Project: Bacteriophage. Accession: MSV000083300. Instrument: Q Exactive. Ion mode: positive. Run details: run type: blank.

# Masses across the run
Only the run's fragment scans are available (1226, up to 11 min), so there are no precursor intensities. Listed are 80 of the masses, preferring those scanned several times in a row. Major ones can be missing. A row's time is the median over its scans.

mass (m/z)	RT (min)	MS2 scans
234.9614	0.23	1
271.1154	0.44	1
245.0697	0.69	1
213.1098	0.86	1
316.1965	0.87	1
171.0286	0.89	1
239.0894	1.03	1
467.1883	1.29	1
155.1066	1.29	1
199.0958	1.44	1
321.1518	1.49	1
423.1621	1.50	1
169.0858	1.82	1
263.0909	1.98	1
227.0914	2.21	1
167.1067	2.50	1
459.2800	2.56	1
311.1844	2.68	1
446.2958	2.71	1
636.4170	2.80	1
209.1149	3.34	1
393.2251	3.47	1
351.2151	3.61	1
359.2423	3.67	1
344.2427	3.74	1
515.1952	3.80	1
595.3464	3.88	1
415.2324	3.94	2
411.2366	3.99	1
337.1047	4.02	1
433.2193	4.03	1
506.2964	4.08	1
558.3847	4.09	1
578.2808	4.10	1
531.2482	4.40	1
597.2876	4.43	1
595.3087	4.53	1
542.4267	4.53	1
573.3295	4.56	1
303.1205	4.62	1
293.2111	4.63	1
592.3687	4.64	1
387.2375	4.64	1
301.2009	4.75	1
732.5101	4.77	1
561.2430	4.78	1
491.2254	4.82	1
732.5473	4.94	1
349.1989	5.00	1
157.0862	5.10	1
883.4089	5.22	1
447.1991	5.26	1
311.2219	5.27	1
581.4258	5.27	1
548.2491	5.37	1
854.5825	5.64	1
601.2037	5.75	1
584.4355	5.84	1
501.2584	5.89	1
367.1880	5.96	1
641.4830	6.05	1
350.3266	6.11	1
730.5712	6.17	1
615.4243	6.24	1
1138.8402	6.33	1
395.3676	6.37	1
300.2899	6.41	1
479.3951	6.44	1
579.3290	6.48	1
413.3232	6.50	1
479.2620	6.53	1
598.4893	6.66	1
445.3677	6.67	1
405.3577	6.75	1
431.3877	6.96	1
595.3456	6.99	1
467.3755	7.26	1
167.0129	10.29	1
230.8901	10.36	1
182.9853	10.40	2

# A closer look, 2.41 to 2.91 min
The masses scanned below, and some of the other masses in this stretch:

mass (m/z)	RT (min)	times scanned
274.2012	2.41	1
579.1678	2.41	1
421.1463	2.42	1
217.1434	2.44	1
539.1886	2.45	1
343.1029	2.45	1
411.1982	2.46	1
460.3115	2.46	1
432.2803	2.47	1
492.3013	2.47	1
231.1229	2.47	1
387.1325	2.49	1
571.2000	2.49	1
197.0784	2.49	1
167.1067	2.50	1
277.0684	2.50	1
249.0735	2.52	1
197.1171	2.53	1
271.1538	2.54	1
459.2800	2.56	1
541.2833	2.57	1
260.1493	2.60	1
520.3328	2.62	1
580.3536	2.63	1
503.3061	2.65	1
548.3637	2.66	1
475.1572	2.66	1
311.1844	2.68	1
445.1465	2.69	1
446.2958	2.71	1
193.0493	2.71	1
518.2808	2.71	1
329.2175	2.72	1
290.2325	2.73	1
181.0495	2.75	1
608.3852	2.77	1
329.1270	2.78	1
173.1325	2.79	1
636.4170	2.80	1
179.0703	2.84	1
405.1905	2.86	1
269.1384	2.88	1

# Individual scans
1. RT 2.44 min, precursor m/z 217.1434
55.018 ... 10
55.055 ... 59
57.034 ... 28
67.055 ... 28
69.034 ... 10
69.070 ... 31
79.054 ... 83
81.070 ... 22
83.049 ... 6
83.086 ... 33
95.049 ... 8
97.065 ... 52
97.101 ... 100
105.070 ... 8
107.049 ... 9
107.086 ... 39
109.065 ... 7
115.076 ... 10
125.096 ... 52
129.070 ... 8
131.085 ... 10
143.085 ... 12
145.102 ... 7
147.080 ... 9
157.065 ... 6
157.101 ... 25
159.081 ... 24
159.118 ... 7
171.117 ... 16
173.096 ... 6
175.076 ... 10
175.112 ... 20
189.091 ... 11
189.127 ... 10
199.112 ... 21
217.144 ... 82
Tentatively the lipid MG 8:0;O (C11H22O5, [M+H-H2O]+).
Assigned peaks:
- 55.018: C3H3O+ loss of C8H18O3
- 55.055: C4H7+ loss of C7H14O4
- 57.034: C3H5O+ loss of C8H16O3
- 67.055: C5H7+ loss of C6H14O4
- 69.034: C4H5O+ loss of C7H16O3
- 69.070: C5H9+ loss of C6H12O4
- 79.054: C6H7+
- 81.070: C6H9+ loss of C5H12O4
- 83.049: C5H7O+ loss of C6H14O3
- 83.086: C6H11+ loss of C5H10O4
- 95.049: C6H7O+
- 97.065: C6H9O+ loss of C5H12O3
- 97.101: C7H13+ loss of C4H8O4
- 105.070: C8H9+
- 107.049: C7H7O+
- 107.086: C8H11+
- 109.065: C7H9O+
- 115.076: C6H11O2+ loss of C5H10O2
- 125.096: C8H13O+ loss of C3H8O3
- 129.070: C10H9+
- 131.085: C10H11+
- 145.102: C11H13+
- 147.080: C10H11O+
- 217.144: C11H21O4+ precursor

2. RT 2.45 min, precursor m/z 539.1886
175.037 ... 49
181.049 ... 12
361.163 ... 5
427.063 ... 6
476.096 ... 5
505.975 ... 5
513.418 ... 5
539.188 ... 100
Tentative composition C27H32NaO10+.
Assigned peaks:
- 175.037: C8H8NaO3+
- 181.049: C9H9O4+
- 361.163: C18H26NaO6+ loss of C9H6O4
- 427.063: C19H16NaO10+ loss of C8H16
- 539.188: C27H32NaO10+ precursor

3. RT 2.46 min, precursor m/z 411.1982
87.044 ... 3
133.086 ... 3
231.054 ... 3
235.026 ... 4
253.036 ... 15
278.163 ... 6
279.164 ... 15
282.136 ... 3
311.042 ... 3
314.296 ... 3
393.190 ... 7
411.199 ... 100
Fragments with one fitting formula: 133.086 C6H13O3+, 87.044 C4H7O2+. Commonly read as 133.086 (polyethylene glycol unit), though other structures fit. No formula scored well. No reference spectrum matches.

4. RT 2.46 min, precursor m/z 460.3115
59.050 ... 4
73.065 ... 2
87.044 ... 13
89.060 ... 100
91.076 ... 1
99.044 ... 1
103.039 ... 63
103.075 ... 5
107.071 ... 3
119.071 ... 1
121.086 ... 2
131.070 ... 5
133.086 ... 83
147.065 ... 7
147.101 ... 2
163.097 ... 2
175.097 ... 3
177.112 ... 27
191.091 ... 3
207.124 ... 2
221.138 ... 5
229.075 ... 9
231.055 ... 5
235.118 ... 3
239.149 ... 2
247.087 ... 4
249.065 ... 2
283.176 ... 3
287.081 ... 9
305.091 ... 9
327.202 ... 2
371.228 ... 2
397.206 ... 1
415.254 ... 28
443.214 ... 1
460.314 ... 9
Tentatively PEG-10EO, CCOCCOCCOCCOCCOCCOCCOCCOCCOCCO (C20H42O10, [M+NH4]+). Likely class: Organooxygen compounds.
Possible structures for C20H42O10 [M+NH4]+ (probability):
- PEG-10EO, CCOCCOCCOCCOCCOCCOCCOCCOCCOCCO, p=52%
- none of these, p=48%
Assigned peaks:
- 59.050: C3H7O+
- 87.044: C4H7O2+
- 89.060: C4H9O2+
- 103.039: C4H7O3+
- 103.075: C5H11O2+
- 131.070: C6H11O3+
- 133.086: C6H13O3+
- 147.065: C6H11O4+
- 177.112: C8H17O4+
- 221.138: C10H21O5+
- 415.254: C18H39O10+ loss of C2H7N
- 460.314: C20H46NO10+ precursor

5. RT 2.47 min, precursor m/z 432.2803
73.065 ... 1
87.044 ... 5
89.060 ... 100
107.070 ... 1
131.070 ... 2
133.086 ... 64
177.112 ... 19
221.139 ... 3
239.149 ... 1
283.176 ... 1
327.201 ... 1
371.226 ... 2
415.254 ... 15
[M+NH4]+ of C18H38O10, probably Nonaethylene glycol, OCCOCCOCCOCCOCCOCCOCCOCCOCCO. Likely class: Organooxygen compounds.
Possible structures for C18H38O10 [M+NH4]+ (probability):
- Nonaethylene glycol, OCCOCCOCCOCCOCCOCCOCCOCCOCCO, p=88%
- none of these, p=12%
Assigned peaks:
- 87.044: C4H7O2+
- 89.060: C4H9O2+
- 133.086: C6H13O3+
- 177.112: C8H17O4+
- 415.254: C18H39O10+ loss of NH3

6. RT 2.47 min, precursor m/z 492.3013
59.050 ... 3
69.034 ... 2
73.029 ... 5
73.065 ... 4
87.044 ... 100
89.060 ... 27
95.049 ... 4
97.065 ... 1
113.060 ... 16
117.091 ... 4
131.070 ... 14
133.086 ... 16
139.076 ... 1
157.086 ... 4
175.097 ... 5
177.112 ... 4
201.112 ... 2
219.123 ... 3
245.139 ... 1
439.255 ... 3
[M+NH4]+ of C20H42O12; a weak lead is OCCOCCOCCOCCOCCOOCCOCCOCCOCCOCCO or something close to it. Likely class: Organooxygen compounds.
Possible structures for C20H42O12 [M+NH4]+ (probability):
- OCCOCCOCCOCCOCCOOCCOCCOCCOCCOCCO, p=20%
- none of these, p=80%
Assigned peaks:
- 73.029: C3H5O2+
- 87.044: C4H7O2+
- 89.060: C4H9O2+
- 113.060: C6H9O2+
- 131.070: C6H11O3+
- 133.086: C6H13O3+
- 175.097: C8H15O4+

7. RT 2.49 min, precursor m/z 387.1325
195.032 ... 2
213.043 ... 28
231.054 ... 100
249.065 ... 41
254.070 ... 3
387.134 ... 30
Ranked ion formulas (unconfirmed): C15H23N4O6S+, score 0.08. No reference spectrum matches.

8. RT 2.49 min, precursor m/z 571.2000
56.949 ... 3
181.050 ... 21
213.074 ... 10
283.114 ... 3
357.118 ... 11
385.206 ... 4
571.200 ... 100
C24H36NaO14+; most likely C24H36O14 as [M+Na]+. No structure assigned.
Assigned peaks:
- 181.050: C9H9O4+
- 213.074: C8H14NaO5+
- 357.118: C16H21O9+
- 385.206: C16H33O10+ loss of C8H3NaO4
- 571.200: C24H36NaO14+ precursor

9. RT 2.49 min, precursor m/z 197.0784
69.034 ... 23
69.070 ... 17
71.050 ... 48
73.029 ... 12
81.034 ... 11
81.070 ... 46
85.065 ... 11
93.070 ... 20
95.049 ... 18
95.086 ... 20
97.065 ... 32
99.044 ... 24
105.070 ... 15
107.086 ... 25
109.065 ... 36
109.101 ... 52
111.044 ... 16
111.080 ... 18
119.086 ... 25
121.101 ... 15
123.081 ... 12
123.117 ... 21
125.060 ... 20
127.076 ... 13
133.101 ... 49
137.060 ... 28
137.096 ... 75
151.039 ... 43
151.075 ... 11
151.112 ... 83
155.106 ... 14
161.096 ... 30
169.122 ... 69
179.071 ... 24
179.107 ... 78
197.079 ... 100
Tentative composition C8H14NaO4+.

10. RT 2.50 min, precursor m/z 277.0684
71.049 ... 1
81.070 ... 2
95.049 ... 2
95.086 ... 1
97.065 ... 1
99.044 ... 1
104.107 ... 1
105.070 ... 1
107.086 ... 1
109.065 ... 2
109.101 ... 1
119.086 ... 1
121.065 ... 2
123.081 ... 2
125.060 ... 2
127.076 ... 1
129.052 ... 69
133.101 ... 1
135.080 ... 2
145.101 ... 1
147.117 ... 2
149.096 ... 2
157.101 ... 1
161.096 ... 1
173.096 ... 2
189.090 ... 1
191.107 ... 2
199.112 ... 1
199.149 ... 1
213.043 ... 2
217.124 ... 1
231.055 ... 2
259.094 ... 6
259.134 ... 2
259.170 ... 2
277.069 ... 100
C12H14NaO6+; most likely C12H14O6 as [M+Na]+. No structure assigned. Likely class: Benzene and substituted derivatives.
Assigned peaks:
- 129.052: C4H10NaO3+ loss of C8H4O3
- 277.069: C12H14NaO6+ precursor

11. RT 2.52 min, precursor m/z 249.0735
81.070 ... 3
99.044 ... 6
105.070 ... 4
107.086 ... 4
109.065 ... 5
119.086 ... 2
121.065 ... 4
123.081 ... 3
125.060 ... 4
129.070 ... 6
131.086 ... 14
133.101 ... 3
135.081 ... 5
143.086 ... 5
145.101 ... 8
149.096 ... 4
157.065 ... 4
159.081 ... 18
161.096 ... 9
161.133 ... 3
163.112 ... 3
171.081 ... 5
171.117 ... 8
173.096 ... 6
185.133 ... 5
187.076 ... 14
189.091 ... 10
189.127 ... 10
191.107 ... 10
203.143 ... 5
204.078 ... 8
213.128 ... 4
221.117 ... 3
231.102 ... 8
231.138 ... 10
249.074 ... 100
Tentative composition C11H14NaO5+. Another ion of the same compound would help confirm this.

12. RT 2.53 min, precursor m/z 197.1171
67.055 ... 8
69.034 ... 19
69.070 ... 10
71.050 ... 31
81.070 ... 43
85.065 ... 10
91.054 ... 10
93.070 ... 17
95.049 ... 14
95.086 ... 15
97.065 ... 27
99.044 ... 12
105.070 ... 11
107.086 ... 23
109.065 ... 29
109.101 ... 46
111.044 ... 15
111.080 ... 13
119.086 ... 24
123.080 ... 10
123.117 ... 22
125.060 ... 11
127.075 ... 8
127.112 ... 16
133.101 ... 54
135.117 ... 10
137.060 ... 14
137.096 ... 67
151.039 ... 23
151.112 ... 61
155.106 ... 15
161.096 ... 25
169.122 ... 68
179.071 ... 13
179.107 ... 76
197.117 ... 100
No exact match. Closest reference: 5-(6-Methyl-6-hydroxyheptyl)furan-2(5H)-one, CC(C)(O)CCCCCC1C=CC(=O)O1 ([M+H-H2O]+ 195.1380), shifted by +1.9793 (+O -CH2). Ion formula C11H17O3+. The link is tentative.
Assigned peaks:
- 67.055: C5H7+ loss of C6H10O3
- 69.034: C4H5O+ loss of C7H12O2
- 69.070: C5H9+ loss of C6H8O3
- 71.050: C4H7O+ loss of C7H10O2
- 81.070: C6H9+ loss of C5H8O3
- 85.065: C5H9O+ loss of C6H8O2
- 93.070: C7H9+ loss of C4H8O3
- 95.049: C6H7O+ loss of C5H10O2
- 95.086: C7H11+ loss of C4H6O3
- 97.065: C6H9O+ loss of C5H8O2
- 99.044: C5H7O2+ loss of C6H10O
- 105.070: C8H9+ loss of C3H8O3
- 107.086: C8H11+ loss of C3H6O3
- 109.065: C7H9O+ loss of C4H8O2
- 109.101: C8H13+ loss of C3H4O3
- 111.044: C6H7O2+ loss of C5H10O
- 111.080: C7H11O+ loss of C4H6O2
- 119.086: C9H11+ loss of C2H6O3
- 123.080: C8H11O+ loss of C3H6O2
- 123.117: C9H15+ loss of C2H2O3
- 125.060: C7H9O2+ loss of C4H8O
- 133.101: C10H13+ loss of CH2O2 + H2O
- 135.117: C10H15+ loss of CH2O3
- 137.060: C8H9O2+ loss of C3H8O
- 137.096: C9H13O+ loss of C2H4O2
- 151.112: C10H15O+ loss of CH2O2
- 161.096: C11H13O+ loss of 2 H2O
- 179.107: C11H15O2+ loss of H2O
- 197.117: C11H17O3+ precursor

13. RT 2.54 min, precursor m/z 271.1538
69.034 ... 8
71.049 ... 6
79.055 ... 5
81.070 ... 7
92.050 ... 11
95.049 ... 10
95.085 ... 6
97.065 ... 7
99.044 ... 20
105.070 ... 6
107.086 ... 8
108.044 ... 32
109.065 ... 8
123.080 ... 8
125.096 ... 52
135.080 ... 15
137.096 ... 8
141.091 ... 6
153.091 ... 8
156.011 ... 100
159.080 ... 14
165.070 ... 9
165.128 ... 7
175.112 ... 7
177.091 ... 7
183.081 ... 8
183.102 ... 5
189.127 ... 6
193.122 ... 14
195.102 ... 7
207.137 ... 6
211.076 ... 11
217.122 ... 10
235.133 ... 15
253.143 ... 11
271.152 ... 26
Tentative composition C14H23O5+.

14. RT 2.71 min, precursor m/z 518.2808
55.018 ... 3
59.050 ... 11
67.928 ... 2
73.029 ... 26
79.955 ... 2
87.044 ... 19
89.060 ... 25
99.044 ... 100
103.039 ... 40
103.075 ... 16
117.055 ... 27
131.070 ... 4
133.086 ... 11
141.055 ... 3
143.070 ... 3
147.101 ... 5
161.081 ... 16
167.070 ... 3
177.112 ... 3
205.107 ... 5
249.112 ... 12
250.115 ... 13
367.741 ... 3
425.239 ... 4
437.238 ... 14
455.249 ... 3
C21H44NO13+; most likely C21H40O13 as [M+NH4]+. No structure assigned. Likely class: Carboxylic acids and derivatives.
Assigned peaks:
- 59.050: C3H7O+
- 73.029: C3H5O2+
- 87.044: C4H7O2+
- 89.060: C4H9O2+
- 99.044: C5H7O2+
- 103.039: C4H7O3+
- 103.075: C5H11O2+
- 117.055: C5H9O3+
- 133.086: C6H13O3+
- 147.101: C7H15O3+
- 161.081: C7H13O4+
- 205.107: C9H17O5+
- 249.112: C14H17O4+
- 437.238: C20H37O10+

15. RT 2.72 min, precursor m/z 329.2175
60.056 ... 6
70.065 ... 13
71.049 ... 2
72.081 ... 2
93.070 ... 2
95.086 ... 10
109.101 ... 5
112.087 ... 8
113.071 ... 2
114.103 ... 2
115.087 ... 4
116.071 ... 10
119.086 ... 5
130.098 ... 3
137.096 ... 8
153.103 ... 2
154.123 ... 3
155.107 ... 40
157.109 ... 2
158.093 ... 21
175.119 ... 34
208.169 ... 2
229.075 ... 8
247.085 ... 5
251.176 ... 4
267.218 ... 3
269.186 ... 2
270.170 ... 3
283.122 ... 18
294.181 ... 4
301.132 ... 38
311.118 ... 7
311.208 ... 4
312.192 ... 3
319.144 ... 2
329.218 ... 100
C15H29N4O4+; most likely C15H28N4O4 as [M+H]+. No structure assigned. Likely class: Carboxylic acids and derivatives.
Assigned peaks:
- 70.065: C4H8N+
- 71.049: C4H7O+
- 72.081: C4H10N+
- 93.070: C7H9+
- 95.086: C7H11+
- 109.101: C8H13+
- 112.087: C5H10N3+
- 113.071: C5H9N2O+
- 114.103: C5H12N3+
- 115.087: C5H11N2O+
- 116.071: C5H10NO2+
- 119.086: C9H11+
- 130.098: C5H12N3O+ loss of C10H17NO3
- 137.096: C9H13O+ loss of C6H16N4O3
- 153.103: C8H13N2O+ loss of C7H16N2O3
- 154.123: C9H16NO+ loss of C6H13N3O3
- 155.107: C9H15O2+ loss of C6H14N4O2
- 158.093: C6H12N3O2+ loss of C9H17NO2
- 175.119: C6H15N4O2+ loss of C9H14O2
- 208.169: C13H22NO+ loss of C2H7N3O3
- 251.176: C14H23N2O2+ loss of CH6N2O2
- 267.218: C14H27N4O+ loss of CH2O3
- 269.186: C14H25N2O3+ loss of CH4N2O
- 270.170: C14H24NO4+ loss of CH5N3
- 294.181: C15H24N3O3+ loss of H2O + NH3
- 311.208: C15H27N4O3+ loss of H2O
- 312.192: C15H26N3O4+ loss of NH3
- 329.218: C15H29N4O4+ precursor

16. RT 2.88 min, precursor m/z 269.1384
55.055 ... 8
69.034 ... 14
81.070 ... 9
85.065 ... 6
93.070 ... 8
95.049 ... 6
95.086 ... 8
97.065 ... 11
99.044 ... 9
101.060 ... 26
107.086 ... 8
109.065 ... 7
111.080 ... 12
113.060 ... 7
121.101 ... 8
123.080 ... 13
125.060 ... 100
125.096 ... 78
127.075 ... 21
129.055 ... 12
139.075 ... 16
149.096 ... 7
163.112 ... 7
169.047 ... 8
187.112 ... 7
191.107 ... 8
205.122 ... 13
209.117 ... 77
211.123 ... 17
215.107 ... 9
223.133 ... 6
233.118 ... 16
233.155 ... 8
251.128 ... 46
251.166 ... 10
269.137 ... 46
Composition C14H21O5+; not identified further.
Assigned peaks:
- 55.055: C4H7+
- 69.034: C4H5O+
- 81.070: C6H9+ loss of C8H12O5
- 85.065: C5H9O+ loss of C9H12O4
- 93.070: C7H9+ loss of C7H12O5
- 95.049: C6H7O+ loss of C8H14O4
- 95.086: C7H11+ loss of C7H10O5
- 97.065: C6H9O+ loss of C8H12O4
- 99.044: C5H7O2+ loss of C9H14O3
- 101.060: C5H9O2+ loss of C9H12O3
- 107.086: C8H11+ loss of C6H10O5
- 109.065: C7H9O+ loss of C7H12O4
- 111.080: C7H11O+ loss of C7H10O4
- 113.060: C6H9O2+ loss of C8H12O3
- 121.101: C9H13+ loss of C5H8O5
- 123.080: C8H11O+ loss of C6H10O4
- 125.060: C7H9O2+ loss of C7H12O3
- 125.096: C8H13O+ loss of C6H8O4
- 127.075: C7H11O2+ loss of C7H10O3
- 129.055: C6H9O3+ loss of C8H12O2
- 139.075: C8H11O2+ loss of C6H10O3
- 149.096: C10H13O+ loss of C4H8O4
- 163.112: C11H15O+ loss of C3H6O4
- 187.112: C13H15O+
- 191.107: C12H15O2+ loss of C2H6O3
- 205.122: C13H17O2+ loss of CH2O2 + H2O
- 209.117: C12H17O3+ loss of C2H4O2
- 215.107: C14H15O2+ loss of 3 H2O
- 223.133: C13H19O3+ loss of CH2O2
- 233.118: C14H17O3+ loss of 2 H2O
- 251.128: C14H19O4+ loss of H2O
- 269.137: C14H21O5+ precursor

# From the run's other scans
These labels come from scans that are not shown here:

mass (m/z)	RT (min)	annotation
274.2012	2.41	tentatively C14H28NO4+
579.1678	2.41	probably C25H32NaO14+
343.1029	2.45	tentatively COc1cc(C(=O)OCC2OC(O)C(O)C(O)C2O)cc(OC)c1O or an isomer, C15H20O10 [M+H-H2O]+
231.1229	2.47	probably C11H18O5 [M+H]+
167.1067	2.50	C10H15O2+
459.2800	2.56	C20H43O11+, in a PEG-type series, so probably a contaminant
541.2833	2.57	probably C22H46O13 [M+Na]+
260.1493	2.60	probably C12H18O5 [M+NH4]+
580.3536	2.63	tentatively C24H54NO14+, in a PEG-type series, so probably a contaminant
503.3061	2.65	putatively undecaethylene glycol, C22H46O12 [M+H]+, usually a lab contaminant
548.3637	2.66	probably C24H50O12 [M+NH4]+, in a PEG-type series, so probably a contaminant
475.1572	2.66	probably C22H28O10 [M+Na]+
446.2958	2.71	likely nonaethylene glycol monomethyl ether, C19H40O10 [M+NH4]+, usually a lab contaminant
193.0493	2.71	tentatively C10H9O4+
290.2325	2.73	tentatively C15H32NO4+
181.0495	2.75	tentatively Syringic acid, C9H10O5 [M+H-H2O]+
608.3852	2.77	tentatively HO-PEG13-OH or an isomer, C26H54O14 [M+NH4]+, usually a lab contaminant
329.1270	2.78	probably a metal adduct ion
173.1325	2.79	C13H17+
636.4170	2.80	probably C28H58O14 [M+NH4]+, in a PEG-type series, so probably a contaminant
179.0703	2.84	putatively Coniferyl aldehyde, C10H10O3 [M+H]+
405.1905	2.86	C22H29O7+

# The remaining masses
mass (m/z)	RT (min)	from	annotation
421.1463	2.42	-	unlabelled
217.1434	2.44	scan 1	tentatively MG 8:0;O, C11H22O5 [M+H-H2O]+
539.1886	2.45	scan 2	tentatively C27H32NaO10+
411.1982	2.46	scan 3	unlabelled
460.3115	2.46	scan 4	tentatively PEG-10EO, C20H42O10 [M+NH4]+, usually a lab contaminant
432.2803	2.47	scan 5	likely Nonaethylene glycol, C18H38O10 [M+NH4]+, usually a lab contaminant
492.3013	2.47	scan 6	tentatively OCCOCCOCCOCCOCCOOCCOCCOCCOCCOCCO or an isomer, C20H42O12 [M+NH4]+, usually a lab contaminant
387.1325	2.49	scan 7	unlabelled
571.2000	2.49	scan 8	probably C24H36O14 [M+Na]+
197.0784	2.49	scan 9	tentatively C8H14NaO4+
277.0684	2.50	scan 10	probably C12H14O6 [M+Na]+
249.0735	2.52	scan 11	tentatively C11H14NaO5+
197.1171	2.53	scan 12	C11H17O3+
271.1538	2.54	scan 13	tentatively C14H23O5+
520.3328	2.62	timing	probably [M+NH4]+ of the molecule that gives 503.3061 (putatively undecaethylene glycol), usually a lab contaminant
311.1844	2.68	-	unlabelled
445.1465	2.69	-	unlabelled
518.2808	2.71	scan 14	probably C21H40O13 [M+NH4]+
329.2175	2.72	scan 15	probably C15H28N4O4 [M+H]+
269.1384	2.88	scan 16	C14H21O5+

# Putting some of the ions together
- At 2.65 min, 2 masses probably come from one molecule, putatively undecaethylene glycol (C22H46O12), usually a lab contaminant: 503.3061 [M+H]+ and 520.3328 [M+NH4]+.